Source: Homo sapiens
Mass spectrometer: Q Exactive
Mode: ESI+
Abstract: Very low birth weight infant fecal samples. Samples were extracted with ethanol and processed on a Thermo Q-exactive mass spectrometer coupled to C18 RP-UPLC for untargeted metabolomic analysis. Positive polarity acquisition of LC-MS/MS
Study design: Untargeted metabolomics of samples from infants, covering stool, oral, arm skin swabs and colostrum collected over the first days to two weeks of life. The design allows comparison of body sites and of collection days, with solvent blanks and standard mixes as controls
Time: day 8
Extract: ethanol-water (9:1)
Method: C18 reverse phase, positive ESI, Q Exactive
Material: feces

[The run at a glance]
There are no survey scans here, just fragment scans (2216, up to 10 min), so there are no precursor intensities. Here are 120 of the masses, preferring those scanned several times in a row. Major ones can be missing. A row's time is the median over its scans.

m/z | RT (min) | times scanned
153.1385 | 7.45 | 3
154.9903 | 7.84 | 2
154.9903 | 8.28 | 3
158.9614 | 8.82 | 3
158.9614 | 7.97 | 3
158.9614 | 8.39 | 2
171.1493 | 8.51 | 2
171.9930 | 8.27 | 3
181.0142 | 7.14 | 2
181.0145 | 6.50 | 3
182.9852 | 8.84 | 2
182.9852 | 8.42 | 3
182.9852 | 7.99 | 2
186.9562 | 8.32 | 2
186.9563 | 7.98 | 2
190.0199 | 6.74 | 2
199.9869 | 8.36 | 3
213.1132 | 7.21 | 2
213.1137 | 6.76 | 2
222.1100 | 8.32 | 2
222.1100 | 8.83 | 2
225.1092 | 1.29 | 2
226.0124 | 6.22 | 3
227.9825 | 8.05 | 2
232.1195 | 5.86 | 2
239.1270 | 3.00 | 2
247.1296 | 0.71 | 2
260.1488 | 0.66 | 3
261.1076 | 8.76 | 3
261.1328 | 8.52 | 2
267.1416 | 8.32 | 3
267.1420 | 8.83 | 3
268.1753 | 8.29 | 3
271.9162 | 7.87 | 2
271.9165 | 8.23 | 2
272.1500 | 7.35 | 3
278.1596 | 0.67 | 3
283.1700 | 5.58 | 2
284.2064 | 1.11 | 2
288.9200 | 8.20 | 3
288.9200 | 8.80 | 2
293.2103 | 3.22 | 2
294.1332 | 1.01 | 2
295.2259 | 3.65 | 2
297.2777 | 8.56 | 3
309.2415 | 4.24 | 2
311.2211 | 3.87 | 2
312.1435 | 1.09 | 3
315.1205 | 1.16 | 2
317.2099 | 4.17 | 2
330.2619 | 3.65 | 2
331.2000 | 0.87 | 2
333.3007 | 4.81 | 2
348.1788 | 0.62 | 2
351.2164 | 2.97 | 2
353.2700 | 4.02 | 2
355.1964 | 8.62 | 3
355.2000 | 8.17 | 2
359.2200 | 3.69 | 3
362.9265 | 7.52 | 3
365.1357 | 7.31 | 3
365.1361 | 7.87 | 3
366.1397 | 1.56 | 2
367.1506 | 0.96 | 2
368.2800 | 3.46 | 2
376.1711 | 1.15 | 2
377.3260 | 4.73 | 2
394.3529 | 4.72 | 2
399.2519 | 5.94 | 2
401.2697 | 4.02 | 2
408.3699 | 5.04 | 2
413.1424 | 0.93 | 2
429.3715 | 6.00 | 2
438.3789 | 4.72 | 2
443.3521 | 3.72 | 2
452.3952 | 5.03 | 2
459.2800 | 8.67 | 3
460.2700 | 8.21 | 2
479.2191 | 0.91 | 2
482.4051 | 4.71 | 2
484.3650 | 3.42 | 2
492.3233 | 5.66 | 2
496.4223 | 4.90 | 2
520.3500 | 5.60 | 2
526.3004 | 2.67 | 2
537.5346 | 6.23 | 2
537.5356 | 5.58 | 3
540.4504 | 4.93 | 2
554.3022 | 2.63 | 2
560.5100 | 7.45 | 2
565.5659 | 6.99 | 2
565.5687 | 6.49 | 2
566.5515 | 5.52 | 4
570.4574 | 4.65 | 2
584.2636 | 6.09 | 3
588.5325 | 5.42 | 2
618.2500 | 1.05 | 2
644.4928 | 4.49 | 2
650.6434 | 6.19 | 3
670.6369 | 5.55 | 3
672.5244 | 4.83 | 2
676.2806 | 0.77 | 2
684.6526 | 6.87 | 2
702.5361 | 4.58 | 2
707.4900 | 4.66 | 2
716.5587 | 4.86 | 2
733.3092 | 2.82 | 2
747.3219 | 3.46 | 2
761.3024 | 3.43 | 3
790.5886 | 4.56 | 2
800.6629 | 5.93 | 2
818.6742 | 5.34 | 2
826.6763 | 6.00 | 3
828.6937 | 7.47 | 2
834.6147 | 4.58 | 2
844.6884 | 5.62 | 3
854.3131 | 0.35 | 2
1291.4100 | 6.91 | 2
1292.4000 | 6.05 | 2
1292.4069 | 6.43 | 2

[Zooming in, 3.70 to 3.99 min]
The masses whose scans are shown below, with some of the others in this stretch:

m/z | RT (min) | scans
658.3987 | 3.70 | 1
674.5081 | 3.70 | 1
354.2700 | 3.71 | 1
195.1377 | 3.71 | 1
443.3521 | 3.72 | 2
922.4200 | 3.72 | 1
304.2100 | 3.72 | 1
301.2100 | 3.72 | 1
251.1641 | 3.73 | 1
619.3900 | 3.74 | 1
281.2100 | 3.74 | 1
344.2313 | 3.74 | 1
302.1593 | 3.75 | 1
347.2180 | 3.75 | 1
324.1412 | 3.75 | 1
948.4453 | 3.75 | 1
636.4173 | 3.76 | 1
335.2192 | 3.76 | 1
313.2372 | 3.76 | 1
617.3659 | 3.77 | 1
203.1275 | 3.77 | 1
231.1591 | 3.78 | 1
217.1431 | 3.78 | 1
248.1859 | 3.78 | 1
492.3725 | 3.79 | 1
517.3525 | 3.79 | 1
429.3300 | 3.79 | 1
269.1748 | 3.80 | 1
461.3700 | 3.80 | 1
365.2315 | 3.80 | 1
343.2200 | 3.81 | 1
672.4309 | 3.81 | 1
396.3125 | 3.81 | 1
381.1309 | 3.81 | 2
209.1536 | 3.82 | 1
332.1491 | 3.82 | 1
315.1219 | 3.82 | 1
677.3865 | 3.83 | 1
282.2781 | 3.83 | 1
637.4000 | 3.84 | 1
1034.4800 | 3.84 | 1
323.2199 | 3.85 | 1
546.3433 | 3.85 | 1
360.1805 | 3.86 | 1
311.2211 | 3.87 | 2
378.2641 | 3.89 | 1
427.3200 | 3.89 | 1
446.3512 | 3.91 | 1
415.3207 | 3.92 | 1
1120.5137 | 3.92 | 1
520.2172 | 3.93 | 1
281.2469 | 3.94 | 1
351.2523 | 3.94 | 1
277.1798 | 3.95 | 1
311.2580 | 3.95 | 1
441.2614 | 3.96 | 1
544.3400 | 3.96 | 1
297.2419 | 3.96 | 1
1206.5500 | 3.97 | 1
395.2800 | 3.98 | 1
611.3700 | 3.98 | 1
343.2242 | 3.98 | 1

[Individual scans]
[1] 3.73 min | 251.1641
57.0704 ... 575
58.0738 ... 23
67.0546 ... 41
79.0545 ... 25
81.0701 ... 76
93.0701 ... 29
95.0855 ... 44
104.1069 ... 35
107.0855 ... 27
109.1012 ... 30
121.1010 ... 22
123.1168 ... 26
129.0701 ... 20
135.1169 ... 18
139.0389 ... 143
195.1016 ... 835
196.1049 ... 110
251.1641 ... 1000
C15H22O3, [M+H]+: 3,5-Di-Tert-Butyl-4-Hydroxybenzoic Acid or an isomer (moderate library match). CC(C)(C)c1cc(C(=O)O)cc(C(C)(C)C)c1O.
Annotated peaks:
- 251.1641 precursor
- 195.1016 C11H15O3+
- 139.0389 C7H7O3+
- 57.0704 C4H9+

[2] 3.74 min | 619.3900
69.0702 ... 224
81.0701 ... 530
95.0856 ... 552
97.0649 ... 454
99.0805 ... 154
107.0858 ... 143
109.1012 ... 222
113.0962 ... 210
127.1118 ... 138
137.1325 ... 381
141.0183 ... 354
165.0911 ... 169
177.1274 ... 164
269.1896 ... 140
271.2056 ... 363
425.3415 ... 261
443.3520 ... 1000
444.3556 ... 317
Low-mass fragments fit 137.1325 C10H17+, 109.1012 C8H13+, 107.0858 C8H11+, 95.0856 C7H11+, 81.0701 C6H9+, 69.0702 C5H9+. No formula scored well. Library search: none.

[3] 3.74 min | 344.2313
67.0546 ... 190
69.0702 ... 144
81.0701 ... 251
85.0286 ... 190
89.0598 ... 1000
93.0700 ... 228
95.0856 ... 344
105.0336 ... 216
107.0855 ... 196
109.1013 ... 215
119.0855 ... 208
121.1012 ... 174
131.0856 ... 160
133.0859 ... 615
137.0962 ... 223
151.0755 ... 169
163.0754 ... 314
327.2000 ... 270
Low-mass fragments fit 131.0856 C10H11+, 121.1012 C9H13+, 119.0855 C9H11+, 109.1013 C8H13+, 107.0855 C8H11+, 95.0856 C7H11+, 93.0700 C7H9+, 89.0598 C4H9O2+, 85.0286 C4H5O2+, 81.0701 C6H9+, 69.0702 C5H9+, 67.0546 C5H7+. Possible markers: 89.0598 (polyethylene glycol unit). No formula scored well. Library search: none.

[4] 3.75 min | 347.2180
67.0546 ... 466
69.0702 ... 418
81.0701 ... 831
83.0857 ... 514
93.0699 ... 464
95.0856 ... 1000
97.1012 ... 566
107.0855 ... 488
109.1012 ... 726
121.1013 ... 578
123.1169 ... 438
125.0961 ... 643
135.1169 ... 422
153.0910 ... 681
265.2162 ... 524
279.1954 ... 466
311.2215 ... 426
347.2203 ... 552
Likely formula C19H32O4 ([M+Na]+, ion C19H32NaO4+).
Annotated peaks:
- 347.2203 precursor
- 279.1954 C17H27O3+
- 265.2162 C17H29O2+
- 153.0910 C9H13O2+
- 135.1169 C10H15+
- 125.0961 C8H13O+
- 123.1169 C9H15+
- 121.1013 C9H13+
- 109.1012 C8H13+
- 107.0855 C8H11+
- 97.1012 C7H13+
- 95.0856 C7H11+
- 93.0699 C7H9+
- 83.0857 C6H11+
- 81.0701 C6H9+
- 69.0702 C5H9+
- 67.0546 C5H7+

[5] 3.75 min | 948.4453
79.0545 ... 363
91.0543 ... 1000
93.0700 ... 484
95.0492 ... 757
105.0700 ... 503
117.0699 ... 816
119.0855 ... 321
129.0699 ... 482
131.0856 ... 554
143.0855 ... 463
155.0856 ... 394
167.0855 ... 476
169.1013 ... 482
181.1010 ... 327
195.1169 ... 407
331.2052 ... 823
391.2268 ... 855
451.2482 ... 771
Low-mass fragments fit 169.1013 C13H13+, 155.0856 C12H11+, 143.0855 C11H11+, 131.0856 C10H11+, 129.0699 C10H9+, 119.0855 C9H11+, 117.0699 C9H9+, 105.0700 C8H9+, 93.0700 C7H9+, 91.0543 C7H7+, 79.0545 C6H7+. Possible markers: 91.0543 (benzyl or tropylium). No formula scored well. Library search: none.

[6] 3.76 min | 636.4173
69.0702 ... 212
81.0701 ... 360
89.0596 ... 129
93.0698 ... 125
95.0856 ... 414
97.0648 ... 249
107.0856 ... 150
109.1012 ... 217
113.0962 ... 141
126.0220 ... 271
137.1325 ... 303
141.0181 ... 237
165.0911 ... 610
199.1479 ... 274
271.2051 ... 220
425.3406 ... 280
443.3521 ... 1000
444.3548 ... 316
Tentative composition C28H62NO14+. The call may need more than this one scan.
Annotated peaks:
- 271.2051 C19H27O+
- 199.1479 C15H19+
- 165.0911 C10H13O2+
- 141.0181 C6H5O4+
- 137.1325 C10H17+
- 113.0962 C7H13O+
- 109.1012 C8H13+
- 107.0856 C8H11+
- 97.0648 C6H9O+
- 95.0856 C7H11+
- 93.0698 C7H9+
- 89.0596 C4H9O2+
- 81.0701 C6H9+
- 69.0702 C5H9+
Ranked candidates for C28H58O14 [M+NH4]+:
- 0.26 COCCOCCOCCOCCOCCOCCOCCOCCOCCOCCOCCOCCOCCOC
- 0.74 other

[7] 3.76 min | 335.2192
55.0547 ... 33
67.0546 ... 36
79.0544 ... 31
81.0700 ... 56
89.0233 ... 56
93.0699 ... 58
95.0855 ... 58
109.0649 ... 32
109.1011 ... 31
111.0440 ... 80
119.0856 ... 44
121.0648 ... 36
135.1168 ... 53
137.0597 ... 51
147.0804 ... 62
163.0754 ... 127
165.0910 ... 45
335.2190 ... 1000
Likely formula C18H32O4 ([M+Na]+, ion C18H32NaO4+). This scan alone may not settle the call.
Annotated peaks:
- 335.2190 precursor
- 165.0910 C10H13O2+
- 163.0754 C10H11O2+
- 147.0804 C10H11O+
- 137.0597 C8H9O2+
- 135.1168 C10H15+
- 121.0648 C8H9O+
- 119.0856 C9H11+
- 111.0440 C6H7O2+
- 109.1011 C8H13+
- 109.0649 C7H9O+
- 95.0855 C7H11+
- 93.0699 C7H9+
- 89.0233 C3H5O3+
- 81.0700 C6H9+
- 79.0544 C6H7+
- 67.0546 C5H7+
- 55.0547 C4H7+

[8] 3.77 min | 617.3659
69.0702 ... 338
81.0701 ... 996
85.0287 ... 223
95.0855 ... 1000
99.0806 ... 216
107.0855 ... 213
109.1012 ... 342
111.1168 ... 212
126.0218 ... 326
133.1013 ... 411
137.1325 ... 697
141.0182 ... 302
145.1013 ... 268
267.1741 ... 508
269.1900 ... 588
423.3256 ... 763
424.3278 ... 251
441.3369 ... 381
Likely formula C33H54O9 ([M+Na]+, ion C33H54NaO9+). Another ion of the same compound would help confirm this.
Annotated peaks:
- 269.1900 C19H25O+
- 267.1741 C19H23O+
- 145.1013 C11H13+
- 141.0182 C6H5O4+
- 137.1325 C10H17+
- 133.1013 C10H13+
- 111.1168 C8H15+
- 109.1012 C8H13+
- 107.0855 C8H11+
- 99.0806 C6H11O+
- 95.0855 C7H11+
- 85.0287 C4H5O2+
- 81.0701 C6H9+
- 69.0702 C5H9+

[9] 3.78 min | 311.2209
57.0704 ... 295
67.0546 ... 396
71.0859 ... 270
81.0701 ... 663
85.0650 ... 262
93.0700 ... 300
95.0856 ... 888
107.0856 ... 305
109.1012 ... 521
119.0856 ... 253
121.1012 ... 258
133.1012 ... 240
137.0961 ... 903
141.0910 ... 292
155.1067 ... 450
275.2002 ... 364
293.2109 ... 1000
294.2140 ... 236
Ion formula C18H31O4+; adduct and structure open.
Annotated peaks:
- 293.2109 C18H29O3+
- 275.2002 C18H27O2+
- 155.1067 C9H15O2+
- 141.0910 C8H13O2+
- 137.0961 C9H13O+
- 133.1012 C10H13+
- 121.1012 C9H13+
- 119.0856 C9H11+
- 109.1012 C8H13+
- 107.0856 C8H11+
- 95.0856 C7H11+
- 93.0700 C7H9+
- 85.0650 C5H9O+
- 81.0701 C6H9+
- 71.0859 C5H11+
- 67.0546 C5H7+
- 57.0704 C4H9+

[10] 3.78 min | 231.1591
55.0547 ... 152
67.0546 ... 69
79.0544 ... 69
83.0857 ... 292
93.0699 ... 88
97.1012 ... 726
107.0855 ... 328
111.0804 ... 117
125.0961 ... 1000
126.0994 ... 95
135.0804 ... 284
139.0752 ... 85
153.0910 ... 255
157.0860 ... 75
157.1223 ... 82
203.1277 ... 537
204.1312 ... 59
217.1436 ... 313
Likely formula C12H22O4 ([M+H]+, ion C12H23O4+). Likely class: Fatty Acyls.
Annotated peaks:
- 217.1436 C11H21O4+
- 203.1277 C10H19O4+
- 157.1223 C9H17O2+
- 157.0860 C8H13O3+
- 153.0910 C9H13O2+
- 135.0804 C9H11O+
- 125.0961 C8H13O+
- 111.0804 C7H11O+
- 107.0855 C8H11+
- 97.1012 C7H13+
- 93.0699 C7H9+
- 83.0857 C6H11+
- 79.0544 C6H7+
- 67.0546 C5H7+
- 55.0547 C4H7+

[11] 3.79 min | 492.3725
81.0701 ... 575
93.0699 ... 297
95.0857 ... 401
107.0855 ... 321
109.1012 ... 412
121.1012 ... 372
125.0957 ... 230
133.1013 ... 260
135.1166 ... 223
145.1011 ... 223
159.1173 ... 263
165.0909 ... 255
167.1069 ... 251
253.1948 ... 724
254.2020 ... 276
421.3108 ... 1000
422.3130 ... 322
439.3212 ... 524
Low-mass fragments fit 159.1173 C12H15+, 145.1011 C11H13+, 135.1166 C10H15+, 133.1013 C10H13+, 121.1012 C9H13+, 109.1012 C8H13+, 107.0855 C8H11+, 95.0857 C7H11+, 93.0699 C7H9+, 81.0701 C6H9+. Formula candidates: C26H54NO5S+ 0.35. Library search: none.

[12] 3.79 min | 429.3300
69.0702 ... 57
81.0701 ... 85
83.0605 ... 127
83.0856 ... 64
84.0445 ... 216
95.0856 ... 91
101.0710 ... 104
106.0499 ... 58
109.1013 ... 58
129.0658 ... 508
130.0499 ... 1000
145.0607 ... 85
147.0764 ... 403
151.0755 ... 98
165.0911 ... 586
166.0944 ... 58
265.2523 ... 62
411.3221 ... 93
Likely formula C23H44N2O5 ([M+H]+, ion C23H45N2O5+).
Annotated peaks:
- 411.3221 C23H43N2O4+
- 265.2523 C18H33O+
- 165.0911 C10H13O2+
- 151.0755 C9H11O2+
- 147.0764 C5H11N2O3+
- 145.0607 C5H9N2O3+
- 130.0499 C5H8NO3+
- 129.0658 C5H9N2O2+
- 109.1013 C8H13+
- 106.0499 C3H8NO3+
- 101.0710 C4H9N2O+
- 95.0856 C7H11+
- 84.0445 C4H6NO+
- 83.0856 C6H11+
- 83.0605 C4H7N2+
- 81.0701 C6H9+
- 69.0702 C5H9+

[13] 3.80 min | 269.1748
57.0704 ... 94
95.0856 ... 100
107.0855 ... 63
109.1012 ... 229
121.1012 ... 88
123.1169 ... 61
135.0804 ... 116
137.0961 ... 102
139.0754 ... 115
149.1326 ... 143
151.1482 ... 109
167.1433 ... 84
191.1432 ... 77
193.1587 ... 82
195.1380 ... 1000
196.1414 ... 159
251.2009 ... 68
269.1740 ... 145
Likely formula C15H24O4 ([M+H]+, ion C15H25O4+).
Annotated peaks:
- 269.1740 precursor
- 195.1380 C12H19O2+
- 193.1587 C13H21O+
- 191.1432 C13H19O+
- 167.1433 C11H19O+
- 151.1482 C11H19+
- 149.1326 C11H17+
- 139.0754 C8H11O2+
- 137.0961 C9H13O+
- 135.0804 C9H11O+
- 123.1169 C9H15+
- 121.1012 C9H13+
- 109.1012 C8H13+
- 107.0855 C8H11+
- 95.0856 C7H11+
- 57.0704 C4H9+

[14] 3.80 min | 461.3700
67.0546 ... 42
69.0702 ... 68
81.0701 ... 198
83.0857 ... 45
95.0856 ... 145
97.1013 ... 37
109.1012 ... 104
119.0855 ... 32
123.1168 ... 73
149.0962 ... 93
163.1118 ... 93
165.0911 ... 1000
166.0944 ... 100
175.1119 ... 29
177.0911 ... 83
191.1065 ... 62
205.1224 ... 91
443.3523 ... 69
Low-mass fragments fit 123.1168 C9H15+, 109.1012 C8H13+, 95.0856 C7H11+, 81.0701 C6H9+, 69.0702 C5H9+. No formula scored well. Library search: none.

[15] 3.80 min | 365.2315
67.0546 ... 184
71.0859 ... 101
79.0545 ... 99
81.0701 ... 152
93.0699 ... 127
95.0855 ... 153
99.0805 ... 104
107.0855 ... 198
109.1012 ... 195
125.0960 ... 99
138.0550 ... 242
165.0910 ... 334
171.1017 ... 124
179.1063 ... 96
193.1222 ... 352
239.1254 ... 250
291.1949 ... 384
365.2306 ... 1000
Tentative composition C21H33O5+. This scan alone may not settle the call.
Annotated peaks:
- 365.2306 precursor
- 291.1949 C18H27O3+
- 193.1222 C12H17O2+
- 179.1063 C11H15O2+
- 171.1017 C9H15O3+
- 165.0910 C10H13O2+
- 125.0960 C8H13O+
- 109.1012 C8H13+
- 107.0855 C8H11+
- 99.0805 C6H11O+
- 95.0855 C7H11+
- 93.0699 C7H9+
- 81.0701 C6H9+
- 79.0545 C6H7+
- 71.0859 C5H11+
- 67.0546 C5H7+

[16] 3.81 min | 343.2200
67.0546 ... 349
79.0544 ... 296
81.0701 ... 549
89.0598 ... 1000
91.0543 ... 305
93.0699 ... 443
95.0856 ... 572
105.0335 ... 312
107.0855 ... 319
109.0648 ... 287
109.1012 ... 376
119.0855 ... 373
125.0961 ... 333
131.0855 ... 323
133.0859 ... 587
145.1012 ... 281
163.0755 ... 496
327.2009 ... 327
Low-mass fragments fit 145.1012 C11H13+, 131.0855 C10H11+, 119.0855 C9H11+, 109.1012 C8H13+, 107.0855 C8H11+, 95.0856 C7H11+, 93.0699 C7H9+, 91.0543 C7H7+, 89.0598 C4H9O2+, 81.0701 C6H9+, 79.0544 C6H7+, 67.0546 C5H7+. Possible markers: 91.0543 (benzyl or tropylium), 89.0598 (polyethylene glycol unit). No formula scored well. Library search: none.

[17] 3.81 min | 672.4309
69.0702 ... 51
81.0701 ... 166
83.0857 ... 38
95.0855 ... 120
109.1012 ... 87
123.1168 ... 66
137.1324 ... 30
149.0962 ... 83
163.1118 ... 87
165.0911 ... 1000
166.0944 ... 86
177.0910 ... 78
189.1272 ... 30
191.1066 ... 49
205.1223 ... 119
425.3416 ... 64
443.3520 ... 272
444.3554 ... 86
Likely formula C35H58O11 ([M+NH4]+, ion C35H62NO11+).
Annotated peaks:
- 443.3520 C29H47O3+
- 205.1223 C13H17O2+
- 191.1066 C12H15O2+
- 177.0910 C11H13O2+
- 165.0911 C10H13O2+
- 163.1118 C11H15O+
- 149.0962 C10H13O+
- 123.1168 C9H15+
- 109.1012 C8H13+
- 95.0855 C7H11+
- 81.0701 C6H9+
- 69.0702 C5H9+

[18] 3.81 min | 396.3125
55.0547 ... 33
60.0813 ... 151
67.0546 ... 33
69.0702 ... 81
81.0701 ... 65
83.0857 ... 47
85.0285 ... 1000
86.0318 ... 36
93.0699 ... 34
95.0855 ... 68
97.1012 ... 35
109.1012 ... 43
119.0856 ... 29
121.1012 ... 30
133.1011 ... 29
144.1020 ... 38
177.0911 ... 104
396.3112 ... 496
Ion formula C23H42NO4+; adduct and structure open.
Annotated peaks:
- 396.3112 precursor
- 177.0911 C11H13O2+
- 109.1012 C8H13+
- 95.0855 C7H11+
- 85.0285 C4H5O2+
- 83.0857 C6H11+
- 81.0701 C6H9+
- 69.0702 C5H9+
- 60.0813 C3H10N+

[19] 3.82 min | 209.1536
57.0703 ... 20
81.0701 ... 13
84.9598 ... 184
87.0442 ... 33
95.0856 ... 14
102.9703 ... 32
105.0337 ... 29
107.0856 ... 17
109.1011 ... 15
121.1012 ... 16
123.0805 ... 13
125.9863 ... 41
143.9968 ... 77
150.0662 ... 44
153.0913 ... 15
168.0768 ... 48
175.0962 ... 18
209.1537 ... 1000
Likely formula C13H20O2 ([M+H]+, ion C13H21O2+).

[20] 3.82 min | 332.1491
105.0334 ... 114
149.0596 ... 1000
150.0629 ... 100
Tentatively Diethylene glycol dibenzoate, O=C(OCCOCCOC(=O)c1ccccc1)c1ccccc1 (C18H18O5, [M+NH4]+).
Annotated peaks:
- 149.0596 C9H9O2+
- 105.0334 C7H5O+
Ranked candidates for C18H18O5 [M+NH4]+:
- 0.70 Diethylene glycol dibenzoate, O=C(OCCOCCOC(=O)c1ccccc1)c1ccccc1
- 0.30 other

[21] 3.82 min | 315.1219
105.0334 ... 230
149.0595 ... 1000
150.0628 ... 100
Elutes with scan 20, and the two masses fit one molecule, C18H18O5, as [M+NH4]+ there and [M+H]+ here. [M+H]+ of C18H18O5, probably Diethylene glycol dibenzoate, O=C(OCCOCCOC(=O)c1ccccc1)c1ccccc1.
Annotated peaks:
- 149.0595 C9H9O2+
- 105.0334 C7H5O+ benzoyl
Ranked candidates for C18H18O5 [M+H]+:
- 0.84 Diethylene glycol dibenzoate, O=C(OCCOCCOC(=O)c1ccccc1)c1ccccc1
- 0.16 other

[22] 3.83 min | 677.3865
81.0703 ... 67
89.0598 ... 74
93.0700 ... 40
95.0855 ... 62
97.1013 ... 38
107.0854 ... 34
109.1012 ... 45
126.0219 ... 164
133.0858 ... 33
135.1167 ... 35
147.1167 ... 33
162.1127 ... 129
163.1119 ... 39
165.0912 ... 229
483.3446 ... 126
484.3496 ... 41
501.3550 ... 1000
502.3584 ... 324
Comes out with scan 17, and together they fit one molecule, C35H58O11, as [M+NH4]+ there and [M+Na]+ here. That would make the ion C35H58NaO11+.
Annotated peaks:
- 501.3550 C29H50NaO5+
- 165.0912 C10H13O2+
- 109.1012 C8H13+
- 95.0855 C7H11+
- 89.0598 C4H9O2+
- 81.0703 C6H9+

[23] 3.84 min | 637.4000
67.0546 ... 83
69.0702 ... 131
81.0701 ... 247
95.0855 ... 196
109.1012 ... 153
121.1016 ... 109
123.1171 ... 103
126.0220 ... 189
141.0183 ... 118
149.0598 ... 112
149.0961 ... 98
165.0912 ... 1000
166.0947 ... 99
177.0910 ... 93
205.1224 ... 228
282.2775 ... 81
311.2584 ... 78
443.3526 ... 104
Low-mass fragments fit 123.1171 C9H15+, 121.1016 C9H13+, 109.1012 C8H13+, 95.0855 C7H11+, 81.0701 C6H9+, 69.0702 C5H9+, 67.0546 C5H7+. No formula scored well. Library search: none.

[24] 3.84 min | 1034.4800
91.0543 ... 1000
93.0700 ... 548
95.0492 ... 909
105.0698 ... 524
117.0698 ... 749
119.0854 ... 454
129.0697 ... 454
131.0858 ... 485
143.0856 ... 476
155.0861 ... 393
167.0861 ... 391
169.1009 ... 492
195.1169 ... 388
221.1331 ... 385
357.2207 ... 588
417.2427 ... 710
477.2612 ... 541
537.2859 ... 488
Low-mass fragments fit 169.1009 C13H13+, 155.0861 C12H11+, 143.0856 C11H11+, 131.0858 C10H11+, 129.0697 C10H9+, 119.0854 C9H11+, 117.0698 C9H9+, 105.0698 C8H9+, 93.0700 C7H9+, 91.0543 C7H7+. Possible markers: 91.0543 (benzyl or tropylium). No formula scored well. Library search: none.

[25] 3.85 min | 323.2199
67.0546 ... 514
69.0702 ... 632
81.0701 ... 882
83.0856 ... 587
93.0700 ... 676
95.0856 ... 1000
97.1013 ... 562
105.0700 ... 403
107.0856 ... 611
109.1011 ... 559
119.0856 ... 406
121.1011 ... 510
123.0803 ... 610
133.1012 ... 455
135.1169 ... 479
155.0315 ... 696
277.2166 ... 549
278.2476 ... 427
Tentative composition C19H31O4+. This scan alone may not settle the call.
Annotated peaks:
- 277.2166 C18H29O2+
- 135.1169 C10H15+
- 133.1012 C10H13+
- 123.0803 C8H11O+
- 121.1011 C9H13+
- 119.0856 C9H11+
- 109.1011 C8H13+
- 107.0856 C8H11+
- 105.0700 C8H9+
- 97.1013 C7H13+
- 95.0856 C7H11+
- 93.0700 C7H9+
- 83.0856 C6H11+
- 81.0701 C6H9+
- 69.0702 C5H9+
- 67.0546 C5H7+

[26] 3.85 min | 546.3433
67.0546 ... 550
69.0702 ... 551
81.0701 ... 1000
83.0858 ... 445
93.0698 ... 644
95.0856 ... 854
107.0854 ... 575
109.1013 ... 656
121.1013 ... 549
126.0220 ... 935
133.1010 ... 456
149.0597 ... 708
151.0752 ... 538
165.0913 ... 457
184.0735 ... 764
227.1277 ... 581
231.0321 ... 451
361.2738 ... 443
Low-mass fragments fit 133.1010 C10H13+, 121.1013 C9H13+, 109.1013 C8H13+, 107.0854 C8H11+, 95.0856 C7H11+, 93.0698 C7H9+, 83.0858 C6H11+, 81.0701 C6H9+, 69.0702 C5H9+, 67.0546 C5H7+. No formula scored well. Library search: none. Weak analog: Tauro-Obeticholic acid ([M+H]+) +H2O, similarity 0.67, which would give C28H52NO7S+.

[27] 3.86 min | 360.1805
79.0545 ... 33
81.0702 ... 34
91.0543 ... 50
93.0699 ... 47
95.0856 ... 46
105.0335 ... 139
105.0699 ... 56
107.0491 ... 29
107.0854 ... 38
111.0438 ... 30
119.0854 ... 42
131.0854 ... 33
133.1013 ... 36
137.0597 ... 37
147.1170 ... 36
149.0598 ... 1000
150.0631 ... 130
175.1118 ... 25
Tentative composition C20H26NO5+.
Annotated peaks:
- 149.0598 C9H9O2+
- 119.0854 C9H11+
- 105.0699 C8H9+
- 105.0335 C7H5O+
- 95.0856 C7H11+
- 93.0699 C7H9+
- 91.0543 C7H7+

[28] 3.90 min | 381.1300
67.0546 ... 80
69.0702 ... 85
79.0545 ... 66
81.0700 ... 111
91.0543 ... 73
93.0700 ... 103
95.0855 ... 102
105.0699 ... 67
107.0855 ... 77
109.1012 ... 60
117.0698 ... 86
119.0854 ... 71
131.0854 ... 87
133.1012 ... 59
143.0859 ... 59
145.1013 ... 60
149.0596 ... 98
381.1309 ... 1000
Tentative composition C20H22NaO6+. This scan alone may not settle the call.
Annotated peaks:
- 381.1309 precursor
- 149.0596 C9H9O2+
- 145.1013 C11H13+
- 143.0859 C11H11+
- 133.1012 C10H13+
- 131.0854 C10H11+
- 119.0854 C9H11+
- 117.0698 C9H9+
- 109.1012 C8H13+
- 107.0855 C8H11+
- 105.0699 C8H9+
- 95.0855 C7H11+
- 93.0700 C7H9+
- 91.0543 C7H7+
- 81.0700 C6H9+
- 79.0545 C6H7+
- 69.0702 C5H9+
- 67.0546 C5H7+

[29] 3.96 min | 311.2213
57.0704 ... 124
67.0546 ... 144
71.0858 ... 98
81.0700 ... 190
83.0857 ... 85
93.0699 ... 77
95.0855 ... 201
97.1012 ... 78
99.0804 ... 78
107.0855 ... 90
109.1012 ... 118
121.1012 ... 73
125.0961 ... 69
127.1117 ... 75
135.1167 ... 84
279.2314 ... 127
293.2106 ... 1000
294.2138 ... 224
Ion formula C18H31O4+; adduct and structure open.
Annotated peaks:
- 293.2106 C18H29O3+
- 135.1167 C10H15+
- 127.1117 C8H15O+
- 125.0961 C8H13O+
- 121.1012 C9H13+
- 109.1012 C8H13+
- 107.0855 C8H11+
- 99.0804 C6H11O+
- 97.1012 C7H13+
- 95.0855 C7H11+
- 93.0699 C7H9+
- 83.0857 C6H11+
- 81.0700 C6H9+
- 71.0858 C5H11+
- 67.0546 C5H7+
- 57.0704 C4H9+

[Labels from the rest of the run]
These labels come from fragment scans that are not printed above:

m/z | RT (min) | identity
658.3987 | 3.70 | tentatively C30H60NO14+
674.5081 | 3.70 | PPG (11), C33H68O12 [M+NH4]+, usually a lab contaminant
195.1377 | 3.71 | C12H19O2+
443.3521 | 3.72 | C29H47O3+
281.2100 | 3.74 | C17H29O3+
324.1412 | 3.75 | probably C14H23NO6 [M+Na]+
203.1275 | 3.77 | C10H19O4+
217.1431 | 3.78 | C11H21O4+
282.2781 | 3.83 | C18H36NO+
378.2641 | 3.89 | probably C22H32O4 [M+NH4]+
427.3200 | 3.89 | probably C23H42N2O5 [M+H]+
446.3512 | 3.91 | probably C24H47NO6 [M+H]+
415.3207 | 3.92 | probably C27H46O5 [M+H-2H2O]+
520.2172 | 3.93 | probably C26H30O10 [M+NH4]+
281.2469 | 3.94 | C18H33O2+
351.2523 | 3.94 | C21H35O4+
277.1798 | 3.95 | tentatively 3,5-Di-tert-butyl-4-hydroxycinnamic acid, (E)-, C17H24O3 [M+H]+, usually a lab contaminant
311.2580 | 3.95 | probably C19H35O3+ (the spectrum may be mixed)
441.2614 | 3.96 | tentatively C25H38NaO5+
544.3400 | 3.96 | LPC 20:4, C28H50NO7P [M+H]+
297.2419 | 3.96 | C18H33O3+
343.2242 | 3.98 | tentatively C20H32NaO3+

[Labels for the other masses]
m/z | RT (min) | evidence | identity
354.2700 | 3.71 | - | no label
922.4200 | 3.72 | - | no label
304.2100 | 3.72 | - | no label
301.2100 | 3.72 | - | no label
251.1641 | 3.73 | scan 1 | tentatively 3,5-Di-Tert-Butyl-4-Hydroxybenzoic Acid or an isomer, C15H22O3 [M+H]+, usually a lab contaminant
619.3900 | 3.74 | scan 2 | no label
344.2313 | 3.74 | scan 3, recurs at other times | no label (perhaps background, or a peak's tail)
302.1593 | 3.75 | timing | probably [M+H]+ of the molecule that gives 324.1412 (C14H23NO6)
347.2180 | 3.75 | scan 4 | probably C19H32O4 [M+Na]+
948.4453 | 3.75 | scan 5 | no label
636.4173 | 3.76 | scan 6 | tentatively C28H62NO14+
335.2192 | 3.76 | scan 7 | probably C18H32O4 [M+Na]+
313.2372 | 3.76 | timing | probably [M+H]+ of the molecule that gives 335.2192 (C18H32O4)
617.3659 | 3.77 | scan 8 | probably C33H54O9 [M+Na]+
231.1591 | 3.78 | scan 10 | probably C12H22O4 [M+H]+
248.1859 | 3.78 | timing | probably [M+NH4]+ of the molecule that gives 231.1591 (C12H22O4)
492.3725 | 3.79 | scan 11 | no label
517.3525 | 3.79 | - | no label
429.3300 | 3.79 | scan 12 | probably C23H44N2O5 [M+H]+
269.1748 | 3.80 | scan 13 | probably C15H24O4 [M+H]+
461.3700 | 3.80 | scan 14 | no label
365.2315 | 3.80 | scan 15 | tentatively C21H33O5+
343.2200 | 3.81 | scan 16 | no label
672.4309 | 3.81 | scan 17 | probably C35H58O11 [M+NH4]+
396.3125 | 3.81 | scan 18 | C23H42NO4+
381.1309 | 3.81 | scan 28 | tentatively C20H22NaO6+
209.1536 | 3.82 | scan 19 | probably C13H20O2 [M+H]+
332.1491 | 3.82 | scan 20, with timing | probably [M+NH4]+ of the molecule that gives 315.1219 (likely Diethylene glycol dibenzoate), usually a lab contaminant
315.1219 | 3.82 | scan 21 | likely Diethylene glycol dibenzoate, C18H18O5 [M+H]+, usually a lab contaminant
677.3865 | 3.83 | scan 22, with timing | probably [M+Na]+ of the molecule that gives 672.4309 (C35H58O11)
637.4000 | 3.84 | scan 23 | no label
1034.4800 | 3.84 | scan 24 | no label
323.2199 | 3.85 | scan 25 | tentatively C19H31O4+
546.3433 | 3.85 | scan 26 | no label
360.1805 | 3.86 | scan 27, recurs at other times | tentatively C20H26NO5+ (perhaps background, or a peak's tail)
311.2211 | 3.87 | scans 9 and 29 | C18H31O4+
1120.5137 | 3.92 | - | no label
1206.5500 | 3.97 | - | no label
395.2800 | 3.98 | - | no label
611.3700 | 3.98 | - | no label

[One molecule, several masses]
- At 3.75 min, 2 masses probably come from one molecule, C14H23NO6: 324.1412 [M+Na]+ and 302.1593 [M+H]+.
- At 3.76 min, 2 masses probably come from one molecule, C18H32O4: 335.2192 [M+Na]+ and 313.2372 [M+H]+.
- At 3.78 min, 2 masses probably come from one molecule, C12H22O4: 231.1591 [M+H]+ and 248.1859 [M+NH4]+.
- At 3.81 min, 2 masses probably come from one molecule, C35H58O11: 672.4309 [M+NH4]+ and 677.3865 [M+Na]+.
- At 3.82 min, 2 masses probably come from one molecule, likely Diethylene glycol dibenzoate (C18H18O5), usually a lab contaminant: 315.1219 [M+H]+ and 332.1491 [M+NH4]+.